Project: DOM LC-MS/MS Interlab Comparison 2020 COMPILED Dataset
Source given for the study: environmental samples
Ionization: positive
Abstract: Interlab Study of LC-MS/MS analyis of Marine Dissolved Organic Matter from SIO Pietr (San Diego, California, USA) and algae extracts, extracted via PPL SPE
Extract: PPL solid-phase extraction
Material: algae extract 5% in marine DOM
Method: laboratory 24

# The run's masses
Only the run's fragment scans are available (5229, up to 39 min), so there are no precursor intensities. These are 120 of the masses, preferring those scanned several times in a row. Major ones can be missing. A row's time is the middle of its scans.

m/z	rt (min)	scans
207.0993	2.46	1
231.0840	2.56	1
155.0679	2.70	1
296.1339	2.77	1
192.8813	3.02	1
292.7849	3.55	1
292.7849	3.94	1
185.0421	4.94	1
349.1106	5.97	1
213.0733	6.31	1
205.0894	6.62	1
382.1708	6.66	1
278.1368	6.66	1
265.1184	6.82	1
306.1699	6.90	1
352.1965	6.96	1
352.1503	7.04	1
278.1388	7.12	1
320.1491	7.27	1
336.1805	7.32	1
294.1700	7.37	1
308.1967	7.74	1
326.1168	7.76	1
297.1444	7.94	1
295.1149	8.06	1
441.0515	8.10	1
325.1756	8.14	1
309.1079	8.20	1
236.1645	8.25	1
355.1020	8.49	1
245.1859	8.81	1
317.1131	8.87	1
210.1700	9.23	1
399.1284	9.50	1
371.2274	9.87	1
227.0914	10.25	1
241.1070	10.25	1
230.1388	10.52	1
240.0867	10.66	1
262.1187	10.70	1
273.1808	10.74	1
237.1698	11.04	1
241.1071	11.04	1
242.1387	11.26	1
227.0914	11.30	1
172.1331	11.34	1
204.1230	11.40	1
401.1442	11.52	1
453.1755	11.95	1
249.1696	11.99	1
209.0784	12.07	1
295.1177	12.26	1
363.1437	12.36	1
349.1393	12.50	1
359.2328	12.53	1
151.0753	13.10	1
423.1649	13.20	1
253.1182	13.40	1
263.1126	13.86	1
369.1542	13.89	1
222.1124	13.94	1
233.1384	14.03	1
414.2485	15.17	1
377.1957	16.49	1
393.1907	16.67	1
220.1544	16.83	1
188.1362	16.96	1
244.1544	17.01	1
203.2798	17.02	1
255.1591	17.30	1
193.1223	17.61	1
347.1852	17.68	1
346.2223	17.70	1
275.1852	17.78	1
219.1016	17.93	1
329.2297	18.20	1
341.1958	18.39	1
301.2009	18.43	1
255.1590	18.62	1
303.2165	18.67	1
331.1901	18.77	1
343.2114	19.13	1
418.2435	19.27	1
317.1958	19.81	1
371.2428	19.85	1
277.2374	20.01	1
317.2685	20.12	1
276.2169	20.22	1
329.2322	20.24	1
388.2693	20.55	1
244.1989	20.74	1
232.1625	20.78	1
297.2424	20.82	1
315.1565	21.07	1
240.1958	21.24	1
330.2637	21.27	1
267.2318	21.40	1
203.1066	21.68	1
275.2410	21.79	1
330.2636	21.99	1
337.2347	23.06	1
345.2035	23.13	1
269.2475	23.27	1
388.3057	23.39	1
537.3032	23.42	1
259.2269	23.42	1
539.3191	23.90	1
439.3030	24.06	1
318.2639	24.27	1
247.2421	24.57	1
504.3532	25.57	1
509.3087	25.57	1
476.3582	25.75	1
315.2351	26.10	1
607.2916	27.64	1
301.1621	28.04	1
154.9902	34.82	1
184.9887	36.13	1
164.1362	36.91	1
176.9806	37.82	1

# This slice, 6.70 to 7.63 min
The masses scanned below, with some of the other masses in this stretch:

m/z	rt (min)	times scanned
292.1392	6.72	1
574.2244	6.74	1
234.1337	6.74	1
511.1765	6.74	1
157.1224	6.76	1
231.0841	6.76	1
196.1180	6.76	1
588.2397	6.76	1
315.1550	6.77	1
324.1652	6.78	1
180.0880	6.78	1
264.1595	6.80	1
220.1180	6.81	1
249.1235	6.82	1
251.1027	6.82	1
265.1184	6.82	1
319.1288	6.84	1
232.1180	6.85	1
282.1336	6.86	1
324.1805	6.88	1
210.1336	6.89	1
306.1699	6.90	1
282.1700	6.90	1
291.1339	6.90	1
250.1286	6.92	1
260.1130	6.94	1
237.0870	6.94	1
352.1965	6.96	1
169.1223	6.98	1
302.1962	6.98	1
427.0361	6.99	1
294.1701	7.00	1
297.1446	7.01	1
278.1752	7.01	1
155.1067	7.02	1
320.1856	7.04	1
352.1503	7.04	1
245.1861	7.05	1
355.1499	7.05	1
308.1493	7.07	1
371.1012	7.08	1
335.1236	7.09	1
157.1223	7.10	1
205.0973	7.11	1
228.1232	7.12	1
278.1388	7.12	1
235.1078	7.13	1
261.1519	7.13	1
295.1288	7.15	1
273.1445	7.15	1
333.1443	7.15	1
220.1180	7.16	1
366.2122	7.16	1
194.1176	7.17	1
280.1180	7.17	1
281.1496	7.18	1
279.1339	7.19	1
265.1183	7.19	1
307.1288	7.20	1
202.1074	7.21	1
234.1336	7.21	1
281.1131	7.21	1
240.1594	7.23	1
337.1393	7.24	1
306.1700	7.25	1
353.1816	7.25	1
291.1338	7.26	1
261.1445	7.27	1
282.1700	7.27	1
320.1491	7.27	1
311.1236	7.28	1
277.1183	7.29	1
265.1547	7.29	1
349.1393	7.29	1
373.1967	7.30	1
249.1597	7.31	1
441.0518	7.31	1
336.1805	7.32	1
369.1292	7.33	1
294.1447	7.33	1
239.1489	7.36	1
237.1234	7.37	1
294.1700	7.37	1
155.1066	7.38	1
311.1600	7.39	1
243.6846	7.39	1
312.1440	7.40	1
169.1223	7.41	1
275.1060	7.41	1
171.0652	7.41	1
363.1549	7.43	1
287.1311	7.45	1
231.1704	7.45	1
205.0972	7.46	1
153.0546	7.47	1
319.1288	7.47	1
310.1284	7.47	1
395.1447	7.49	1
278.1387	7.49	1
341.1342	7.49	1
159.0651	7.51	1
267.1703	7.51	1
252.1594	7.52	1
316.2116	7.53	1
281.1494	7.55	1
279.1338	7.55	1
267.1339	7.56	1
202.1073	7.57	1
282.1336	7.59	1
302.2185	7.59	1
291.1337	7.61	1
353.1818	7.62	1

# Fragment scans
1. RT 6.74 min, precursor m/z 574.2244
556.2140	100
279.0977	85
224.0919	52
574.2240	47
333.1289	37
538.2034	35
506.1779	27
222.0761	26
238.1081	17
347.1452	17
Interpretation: Mass differences fit H2O to 556.2140, 2 H2O to 538.2034. Formula candidates: C24H36N3O13+, score 0.54. Top candidate: [M+H]+ of C24H35N3O13. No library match.

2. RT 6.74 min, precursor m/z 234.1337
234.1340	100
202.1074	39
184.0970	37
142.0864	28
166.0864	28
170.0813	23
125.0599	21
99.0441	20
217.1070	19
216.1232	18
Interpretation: Mass differences fit NH3 to 217.1070, H2O to 216.1232, CH4O to 202.1074. Likely formula C10H19NO5 ([M+H]+, ion C10H20NO5+). Estimated probability 0.86.

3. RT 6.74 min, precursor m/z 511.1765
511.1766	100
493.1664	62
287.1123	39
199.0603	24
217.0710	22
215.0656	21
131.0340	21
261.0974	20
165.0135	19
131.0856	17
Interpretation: Mass differences fit H2O to 493.1664. Fragments with one fitting formula: 131.0856 C10H11+, 131.0340 C5H7O4+. Formula: undetermined. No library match.

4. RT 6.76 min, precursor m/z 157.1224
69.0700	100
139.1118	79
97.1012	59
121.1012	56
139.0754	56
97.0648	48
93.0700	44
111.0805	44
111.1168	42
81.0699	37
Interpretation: Likely formula C9H16O2 ([M+H]+, ion C9H17O2+). Estimated probability 0.93.
Ranked candidates for C9H16O2 [M+H]+:
- Delta-nonalactone, CCCCC1CCCC(=O)O1 (0.10)
- Allyl hexanoate, C=CCOC(=O)CCCCC (0.08)
- Hept-trans-2-en-1-yl acetate, CCCCC=CCOC(C)=O (0.06)
- 8-ethyloxocan-2-one, CCC1CCCCCC(=O)O1 (0.06)
- -Nonanolactone, CCCCCC1CCC(=O)O1 (0.05)
- something else (0.65)

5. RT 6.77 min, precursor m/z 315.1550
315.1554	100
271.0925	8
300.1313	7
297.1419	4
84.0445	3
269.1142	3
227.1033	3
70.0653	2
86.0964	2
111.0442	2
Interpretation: Mass differences fit C2H6O to 269.1142. Best ion formula, uncertain: C14H23N2O6+. Estimated probability 0.82.

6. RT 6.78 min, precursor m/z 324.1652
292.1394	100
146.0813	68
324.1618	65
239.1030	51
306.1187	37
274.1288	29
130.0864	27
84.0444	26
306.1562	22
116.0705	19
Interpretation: Likely formula C13H25NO8 ([M+H]+, ion C13H26NO8+). Estimated probability 0.94.

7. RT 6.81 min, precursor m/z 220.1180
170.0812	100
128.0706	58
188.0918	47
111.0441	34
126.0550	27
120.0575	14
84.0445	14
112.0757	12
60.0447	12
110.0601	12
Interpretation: Likely formula C9H17NO5 ([M+H]+, ion C9H18NO5+). Estimated probability 0.98. Class: Organooxygen compounds.

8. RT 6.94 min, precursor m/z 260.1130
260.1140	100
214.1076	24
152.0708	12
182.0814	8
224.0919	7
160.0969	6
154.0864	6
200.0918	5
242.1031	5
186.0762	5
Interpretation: Likely formula C11H17NO6 ([M+H]+, ion C11H18NO6+). Estimated probability 0.95.

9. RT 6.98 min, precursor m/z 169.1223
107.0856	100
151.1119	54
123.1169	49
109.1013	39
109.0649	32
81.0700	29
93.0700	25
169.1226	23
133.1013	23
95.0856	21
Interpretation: Likely formula C10H16O2 ([M+H]+, ion C10H17O2+). Estimated probability 0.96.

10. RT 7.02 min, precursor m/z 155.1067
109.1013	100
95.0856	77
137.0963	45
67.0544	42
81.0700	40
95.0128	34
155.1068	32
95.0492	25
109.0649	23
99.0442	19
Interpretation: Likely formula C9H14O2 ([M+H]+, ion C9H15O2+). Estimated probability 0.81.
Ranked candidates for C9H14O2 [M+H]+:
- 5-pent-1-enyloxolan-2-one, CCCC=CC1CCC(=O)O1 (0.18)
- something else (0.82)

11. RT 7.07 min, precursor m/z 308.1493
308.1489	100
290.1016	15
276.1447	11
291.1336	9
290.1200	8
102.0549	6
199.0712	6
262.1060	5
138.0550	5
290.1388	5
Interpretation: Mass differences fit H2O to 290.1388. Best ion formula, uncertain: C16H22NO5+. Another ion of the same compound would help confirm this.

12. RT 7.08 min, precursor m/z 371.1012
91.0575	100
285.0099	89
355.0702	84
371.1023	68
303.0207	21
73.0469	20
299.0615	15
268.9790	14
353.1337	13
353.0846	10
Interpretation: Likely siloxane background ion. Estimated probability 0.53.

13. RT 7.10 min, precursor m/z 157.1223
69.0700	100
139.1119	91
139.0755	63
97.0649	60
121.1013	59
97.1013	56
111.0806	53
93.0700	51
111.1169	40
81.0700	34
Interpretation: Likely formula C9H16O2 ([M+H]+, ion C9H17O2+). Estimated probability 0.97.

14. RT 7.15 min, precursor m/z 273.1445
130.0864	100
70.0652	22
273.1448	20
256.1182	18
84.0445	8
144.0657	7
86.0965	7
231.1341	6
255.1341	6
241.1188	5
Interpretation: Likely formula C12H20N2O5 ([M+H]+, ion C12H21N2O5+). Estimated probability 0.95. Class: Carboxylic acids and derivatives.
Ranked candidates for C12H20N2O5 [M+H]+:
- COC(=O)C(N)CCC(=O)N1CCCC1C(=O)OC (in silico) (0.17)
- something else (0.83)

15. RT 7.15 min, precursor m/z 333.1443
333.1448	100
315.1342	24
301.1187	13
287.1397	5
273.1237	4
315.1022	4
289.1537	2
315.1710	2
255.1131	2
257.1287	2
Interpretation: Likely formula C17H20N2O5 ([M+H]+, ion C17H21N2O5+). Estimated probability 0.85.

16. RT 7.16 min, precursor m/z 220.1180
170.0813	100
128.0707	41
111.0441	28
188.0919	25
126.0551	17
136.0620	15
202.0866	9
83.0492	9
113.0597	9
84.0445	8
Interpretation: Likely formula C9H17NO5 ([M+H]+, ion C9H18NO5+). Estimated probability 0.96. Class: Organooxygen compounds.

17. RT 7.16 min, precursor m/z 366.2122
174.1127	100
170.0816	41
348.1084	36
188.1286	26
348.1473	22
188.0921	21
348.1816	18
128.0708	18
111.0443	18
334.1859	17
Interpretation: Mass differences fit CH4O to 334.1859. Likely formula C16H31NO8 ([M+H]+, ion C16H32NO8+). Estimated probability 0.81.

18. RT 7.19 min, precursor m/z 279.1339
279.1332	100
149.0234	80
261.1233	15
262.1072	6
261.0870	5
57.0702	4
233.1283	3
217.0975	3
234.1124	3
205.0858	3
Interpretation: The ion is C14H19N2O4+. Estimated probability 0.99.

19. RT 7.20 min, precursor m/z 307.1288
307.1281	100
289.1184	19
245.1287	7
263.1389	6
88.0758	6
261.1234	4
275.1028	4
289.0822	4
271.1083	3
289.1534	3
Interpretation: The ion is C15H19N2O5+. Estimated probability 0.99.

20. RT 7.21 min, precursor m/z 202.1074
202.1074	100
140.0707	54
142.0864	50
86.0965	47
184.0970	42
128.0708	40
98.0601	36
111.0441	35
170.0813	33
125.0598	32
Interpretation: The ion is C9H16NO4+. Possibly formed in the source. Estimated probability 0.99.

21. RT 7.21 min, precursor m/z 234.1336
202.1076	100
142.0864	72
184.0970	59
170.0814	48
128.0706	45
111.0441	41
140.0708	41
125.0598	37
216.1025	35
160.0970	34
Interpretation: Likely formula C10H19NO5 ([M+H]+, ion C10H20NO5+). Estimated probability 0.95. Class: Organooxygen compounds.

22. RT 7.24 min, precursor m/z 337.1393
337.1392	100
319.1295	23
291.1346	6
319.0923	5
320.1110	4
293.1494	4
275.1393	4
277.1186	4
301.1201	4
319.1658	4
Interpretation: Best ion formula, uncertain: C16H21N2O6+. Estimated probability 0.85.

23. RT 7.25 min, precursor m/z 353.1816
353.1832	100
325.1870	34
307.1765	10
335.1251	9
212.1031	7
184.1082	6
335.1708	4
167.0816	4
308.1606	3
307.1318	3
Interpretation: The ion is C16H25N4O5+. Estimated probability 1.00.

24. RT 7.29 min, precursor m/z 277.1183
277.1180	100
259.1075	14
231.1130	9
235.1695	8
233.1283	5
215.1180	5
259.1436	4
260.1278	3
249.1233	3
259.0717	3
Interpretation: The ion is C14H17N2O4+. Estimated probability 1.00.

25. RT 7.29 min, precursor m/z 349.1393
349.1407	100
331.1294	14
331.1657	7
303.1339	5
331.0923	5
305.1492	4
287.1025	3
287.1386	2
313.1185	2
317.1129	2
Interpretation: The ion is C17H21N2O6+. Estimated probability 0.96.

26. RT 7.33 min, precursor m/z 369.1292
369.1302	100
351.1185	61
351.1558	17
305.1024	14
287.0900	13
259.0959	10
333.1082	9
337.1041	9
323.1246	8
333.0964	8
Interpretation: The ion is C16H21N2O8+. Estimated probability 0.94.

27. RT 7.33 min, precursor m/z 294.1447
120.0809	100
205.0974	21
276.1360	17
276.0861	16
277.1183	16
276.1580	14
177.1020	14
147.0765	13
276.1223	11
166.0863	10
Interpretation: Likely formula C14H19N3O4 ([M+H]+, ion C14H20N3O4+). Estimated probability 0.99.

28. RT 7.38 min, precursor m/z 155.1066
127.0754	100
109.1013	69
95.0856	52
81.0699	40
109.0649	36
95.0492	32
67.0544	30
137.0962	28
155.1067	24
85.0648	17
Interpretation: Likely formula C9H14O2 ([M+H]+, ion C9H15O2+). Estimated probability 0.86.

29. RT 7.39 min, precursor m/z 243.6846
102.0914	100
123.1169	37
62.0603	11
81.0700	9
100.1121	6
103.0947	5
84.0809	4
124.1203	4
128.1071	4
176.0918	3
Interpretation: Formula: undetermined. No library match.

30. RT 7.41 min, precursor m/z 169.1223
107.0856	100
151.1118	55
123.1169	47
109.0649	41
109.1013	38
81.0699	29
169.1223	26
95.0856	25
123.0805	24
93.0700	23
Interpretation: Likely formula C10H16O2 ([M+H]+, ion C10H17O2+). Estimated probability 0.92.
Ranked candidates for C10H16O2 [M+H]+:
- diosphenol, CC1=C(O)C(=O)C(C(C)C)CC1 (0.05)
- Geranic acid, CC(C)=CCCC(C)=CC(=O)O (0.05)
- Massoia lactone, CCCCCC1CC=CC(=O)O1 (0.04)
- something else (0.86)

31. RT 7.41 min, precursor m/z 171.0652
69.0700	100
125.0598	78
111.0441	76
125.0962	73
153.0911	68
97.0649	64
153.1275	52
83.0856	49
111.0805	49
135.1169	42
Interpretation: Mass differences fit CH2O2 to 125.0598, C2H4O2 to 111.0441, C2H2O3 to 97.0649. Likely formula C8H10O4 ([M+H]+, ion C8H11O4+). Estimated probability 0.90.

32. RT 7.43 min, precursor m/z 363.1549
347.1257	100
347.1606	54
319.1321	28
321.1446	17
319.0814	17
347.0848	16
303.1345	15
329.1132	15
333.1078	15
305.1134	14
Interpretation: Mass differences fit C2H2O to 321.1446, C2H4O2 to 303.1345. Best ion formula, uncertain: C18H23N2O6+. A better scan would help confirm this.

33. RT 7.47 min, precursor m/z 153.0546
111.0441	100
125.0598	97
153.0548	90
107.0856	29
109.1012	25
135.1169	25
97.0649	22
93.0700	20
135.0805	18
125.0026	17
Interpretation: The ion is C8H9O3+. Estimated probability 1.00.

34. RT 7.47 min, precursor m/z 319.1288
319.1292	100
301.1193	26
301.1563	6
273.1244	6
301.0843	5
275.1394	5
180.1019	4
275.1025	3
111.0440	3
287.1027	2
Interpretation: Best ion formula, uncertain: C16H19N2O5+. Estimated probability 0.85.

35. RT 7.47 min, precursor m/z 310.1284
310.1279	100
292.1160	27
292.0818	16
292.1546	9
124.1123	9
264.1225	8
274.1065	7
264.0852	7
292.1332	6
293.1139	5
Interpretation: Mass differences fit 2 H2O to 274.1065, CH2O2 to 264.1225. Likely formula C15H19NO6 ([M+H]+, ion C15H20NO6+).

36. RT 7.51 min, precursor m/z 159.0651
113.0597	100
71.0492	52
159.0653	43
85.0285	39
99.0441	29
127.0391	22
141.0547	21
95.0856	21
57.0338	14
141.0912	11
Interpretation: Formula only (level 4): ion C7H11O4+; adduct uncertain.

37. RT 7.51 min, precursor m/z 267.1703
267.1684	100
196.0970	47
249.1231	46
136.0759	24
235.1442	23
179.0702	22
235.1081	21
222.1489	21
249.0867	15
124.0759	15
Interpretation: Mass differences fit CH4O to 235.1442, CH3NO to 222.1489. Fragments with one fitting formula: 136.0759 C8H10NO+, 124.0759 C7H10NO+. Formula: undetermined. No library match.

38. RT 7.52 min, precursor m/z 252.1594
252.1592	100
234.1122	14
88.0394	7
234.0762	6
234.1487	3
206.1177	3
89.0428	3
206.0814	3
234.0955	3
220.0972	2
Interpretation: Mass differences fit H2O to 234.1487, C2H6O to 206.1177. Best ion formula, uncertain: C14H22NO3+.

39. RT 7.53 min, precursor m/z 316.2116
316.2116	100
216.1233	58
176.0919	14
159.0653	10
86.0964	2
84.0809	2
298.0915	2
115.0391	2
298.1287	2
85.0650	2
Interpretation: Tentatively COC(=O)CCC(=O)OCCN1C(C)(C)CC(O)CC1(C)C (C16H29NO5, [M+H]+). Estimated probability 0.63.
Ranked candidates for C16H29NO5 [M+H]+:
- COC(=O)CCC(=O)OCCN1C(C)(C)CC(O)CC1(C)C (0.63)
- C=C(CC(=O)OC)OOCCN1C(C)(C)CC(O)CC1(C)C (0.06)
- COC(=O)CCC(=O)OCCN1C(C)(C)CCC(O)C1(C)C (0.03)
- something else (0.28)

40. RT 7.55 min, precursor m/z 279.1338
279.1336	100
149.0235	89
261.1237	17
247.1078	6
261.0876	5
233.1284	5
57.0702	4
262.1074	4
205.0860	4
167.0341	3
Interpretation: The ion is C14H19N2O4+. Estimated probability 0.99.

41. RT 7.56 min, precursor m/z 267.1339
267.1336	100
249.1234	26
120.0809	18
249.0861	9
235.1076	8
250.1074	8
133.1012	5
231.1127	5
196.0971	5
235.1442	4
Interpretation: Mass differences fit NH3 to 250.1074, H2O to 249.1234, CH4O to 235.1076, 2 H2O to 231.1127. Likely formula C13H18N2O4 ([M+H]+, ion C13H19N2O4+). Estimated probability 0.78.

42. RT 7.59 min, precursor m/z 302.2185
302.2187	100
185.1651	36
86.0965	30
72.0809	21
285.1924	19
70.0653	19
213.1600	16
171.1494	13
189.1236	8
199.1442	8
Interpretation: Likely formula C13H27N5O3 ([M+H]+, ion C13H28N5O3+). Estimated probability 0.96.

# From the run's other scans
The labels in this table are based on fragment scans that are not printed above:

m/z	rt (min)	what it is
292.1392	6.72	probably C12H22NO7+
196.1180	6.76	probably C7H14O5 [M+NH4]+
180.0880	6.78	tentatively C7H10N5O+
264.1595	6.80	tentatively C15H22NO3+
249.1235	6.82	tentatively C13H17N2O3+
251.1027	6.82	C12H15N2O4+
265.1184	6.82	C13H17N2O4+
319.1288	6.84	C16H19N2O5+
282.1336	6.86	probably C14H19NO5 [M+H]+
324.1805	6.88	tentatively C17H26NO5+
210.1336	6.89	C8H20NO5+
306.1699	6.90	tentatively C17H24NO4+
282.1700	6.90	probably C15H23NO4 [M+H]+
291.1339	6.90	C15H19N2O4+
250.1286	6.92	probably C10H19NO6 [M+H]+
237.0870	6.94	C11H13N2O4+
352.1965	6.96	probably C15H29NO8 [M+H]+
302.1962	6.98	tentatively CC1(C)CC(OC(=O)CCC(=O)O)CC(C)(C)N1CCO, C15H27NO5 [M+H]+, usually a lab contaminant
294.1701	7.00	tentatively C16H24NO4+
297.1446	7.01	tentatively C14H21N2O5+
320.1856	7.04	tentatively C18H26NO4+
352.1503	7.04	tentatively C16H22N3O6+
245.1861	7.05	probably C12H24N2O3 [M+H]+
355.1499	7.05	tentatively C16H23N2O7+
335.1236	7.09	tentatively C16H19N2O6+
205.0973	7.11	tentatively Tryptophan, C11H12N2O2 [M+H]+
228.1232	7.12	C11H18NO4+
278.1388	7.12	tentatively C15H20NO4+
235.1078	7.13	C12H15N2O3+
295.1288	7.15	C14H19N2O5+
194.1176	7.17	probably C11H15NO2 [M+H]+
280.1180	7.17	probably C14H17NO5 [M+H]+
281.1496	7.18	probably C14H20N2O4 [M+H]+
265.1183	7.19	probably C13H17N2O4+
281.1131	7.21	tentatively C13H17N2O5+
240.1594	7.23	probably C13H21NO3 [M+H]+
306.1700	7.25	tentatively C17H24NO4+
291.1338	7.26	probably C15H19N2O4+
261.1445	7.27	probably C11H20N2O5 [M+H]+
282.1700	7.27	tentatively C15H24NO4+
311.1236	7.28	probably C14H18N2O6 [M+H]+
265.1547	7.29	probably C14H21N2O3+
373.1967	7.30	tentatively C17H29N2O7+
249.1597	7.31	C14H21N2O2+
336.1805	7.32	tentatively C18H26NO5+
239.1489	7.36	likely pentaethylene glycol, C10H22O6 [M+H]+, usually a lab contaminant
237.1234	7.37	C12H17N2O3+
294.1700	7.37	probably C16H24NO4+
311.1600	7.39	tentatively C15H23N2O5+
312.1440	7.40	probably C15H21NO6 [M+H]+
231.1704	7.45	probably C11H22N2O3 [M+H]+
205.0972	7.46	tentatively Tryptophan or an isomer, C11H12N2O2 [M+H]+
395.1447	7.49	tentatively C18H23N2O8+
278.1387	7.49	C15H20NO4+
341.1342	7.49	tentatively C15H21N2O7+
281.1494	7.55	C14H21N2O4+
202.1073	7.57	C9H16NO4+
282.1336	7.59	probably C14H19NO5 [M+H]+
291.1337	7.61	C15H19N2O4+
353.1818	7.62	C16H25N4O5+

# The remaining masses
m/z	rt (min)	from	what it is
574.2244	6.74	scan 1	no label
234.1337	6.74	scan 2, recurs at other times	probably C10H19NO5 [M+H]+ (perhaps background, or a peak's tail)
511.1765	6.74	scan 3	no label
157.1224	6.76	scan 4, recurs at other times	probably C9H16O2 [M+H]+ (perhaps background, or a peak's tail)
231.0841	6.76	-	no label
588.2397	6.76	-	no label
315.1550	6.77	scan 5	tentatively C14H23N2O6+
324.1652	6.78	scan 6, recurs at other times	probably C13H25NO8 [M+H]+ (perhaps background, or a peak's tail)
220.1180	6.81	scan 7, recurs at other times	probably C9H17NO5 [M+H]+ (perhaps background, or a peak's tail)
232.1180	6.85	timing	probably [M+H-H2O]+ of the molecule that gives 250.1286 (C10H19NO6)
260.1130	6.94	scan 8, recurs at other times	probably C11H17NO6 [M+H]+ (perhaps background, or a peak's tail)
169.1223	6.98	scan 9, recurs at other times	probably C10H16O2 [M+H]+ (perhaps background, or a peak's tail)
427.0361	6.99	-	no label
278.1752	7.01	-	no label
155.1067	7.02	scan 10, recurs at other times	probably C9H14O2 [M+H]+ (perhaps background, or a peak's tail)
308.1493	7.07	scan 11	tentatively C16H22NO5+
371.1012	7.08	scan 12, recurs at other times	probably a siloxane background ion (perhaps background, or a peak's tail)
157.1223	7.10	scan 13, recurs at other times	probably C9H16O2 [M+H]+ (perhaps background, or a peak's tail)
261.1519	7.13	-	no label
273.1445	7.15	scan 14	probably C12H20N2O5 [M+H]+
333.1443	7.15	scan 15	probably C17H20N2O5 [M+H]+
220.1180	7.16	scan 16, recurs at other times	probably C9H17NO5 [M+H]+ (perhaps background, or a peak's tail)
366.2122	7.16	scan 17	probably C16H31NO8 [M+H]+
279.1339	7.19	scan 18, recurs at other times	C14H19N2O4+ (perhaps background, or a peak's tail)
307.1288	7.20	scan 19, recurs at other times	C15H19N2O5+ (perhaps background, or a peak's tail)
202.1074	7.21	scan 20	C9H16NO4+
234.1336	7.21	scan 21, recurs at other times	probably C10H19NO5 [M+H]+ (perhaps background, or a peak's tail)
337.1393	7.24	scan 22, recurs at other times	tentatively C16H21N2O6+ (perhaps background, or a peak's tail)
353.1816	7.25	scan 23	C16H25N4O5+
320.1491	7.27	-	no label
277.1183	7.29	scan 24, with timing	probably [M+H-NH3]+ of the molecule that gives 294.1447 (C14H19N3O4)
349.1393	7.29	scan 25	C17H21N2O6+
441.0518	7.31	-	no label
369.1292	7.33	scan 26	C16H21N2O8+
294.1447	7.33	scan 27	probably C14H19N3O4 [M+H]+
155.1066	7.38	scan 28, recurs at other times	probably C9H14O2 [M+H]+ (perhaps background, or a peak's tail)
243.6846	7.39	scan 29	no label
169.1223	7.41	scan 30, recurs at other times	probably C10H16O2 [M+H]+ (perhaps background, or a peak's tail)
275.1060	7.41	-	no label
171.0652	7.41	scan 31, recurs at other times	probably C8H10O4 [M+H]+ (perhaps background, or a peak's tail)
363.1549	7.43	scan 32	tentatively C18H23N2O6+
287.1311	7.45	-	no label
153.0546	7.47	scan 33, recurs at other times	C8H9O3+ (perhaps background, or a peak's tail)
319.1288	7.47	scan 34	tentatively C16H19N2O5+
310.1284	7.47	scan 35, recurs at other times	probably C15H19NO6 [M+H]+ (perhaps background, or a peak's tail)
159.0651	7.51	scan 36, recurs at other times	C7H11O4+ (perhaps background, or a peak's tail)
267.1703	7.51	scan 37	no label
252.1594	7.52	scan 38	tentatively C14H22NO3+
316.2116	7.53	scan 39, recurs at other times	tentatively COC(=O)CCC(=O)OCCN1C(C)(C)CC(O)CC1(C)C, C16H29NO5 [M+H]+, usually a lab contaminant (perhaps background, or a peak's tail)
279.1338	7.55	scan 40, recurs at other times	C14H19N2O4+ (perhaps background, or a peak's tail)
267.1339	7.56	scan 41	probably C13H18N2O4 [M+H]+
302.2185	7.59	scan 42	probably C13H27N5O3 [M+H]+

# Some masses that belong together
- At 6.92 min, 2 masses probably come from one molecule, C10H19NO6: 250.1286 [M+H]+ and 232.1180 [M+H-H2O]+.
- At 7.33 min, 2 masses probably come from one molecule, C14H19N3O4: 294.1447 [M+H]+ and 277.1183 [M+H-NH3]+.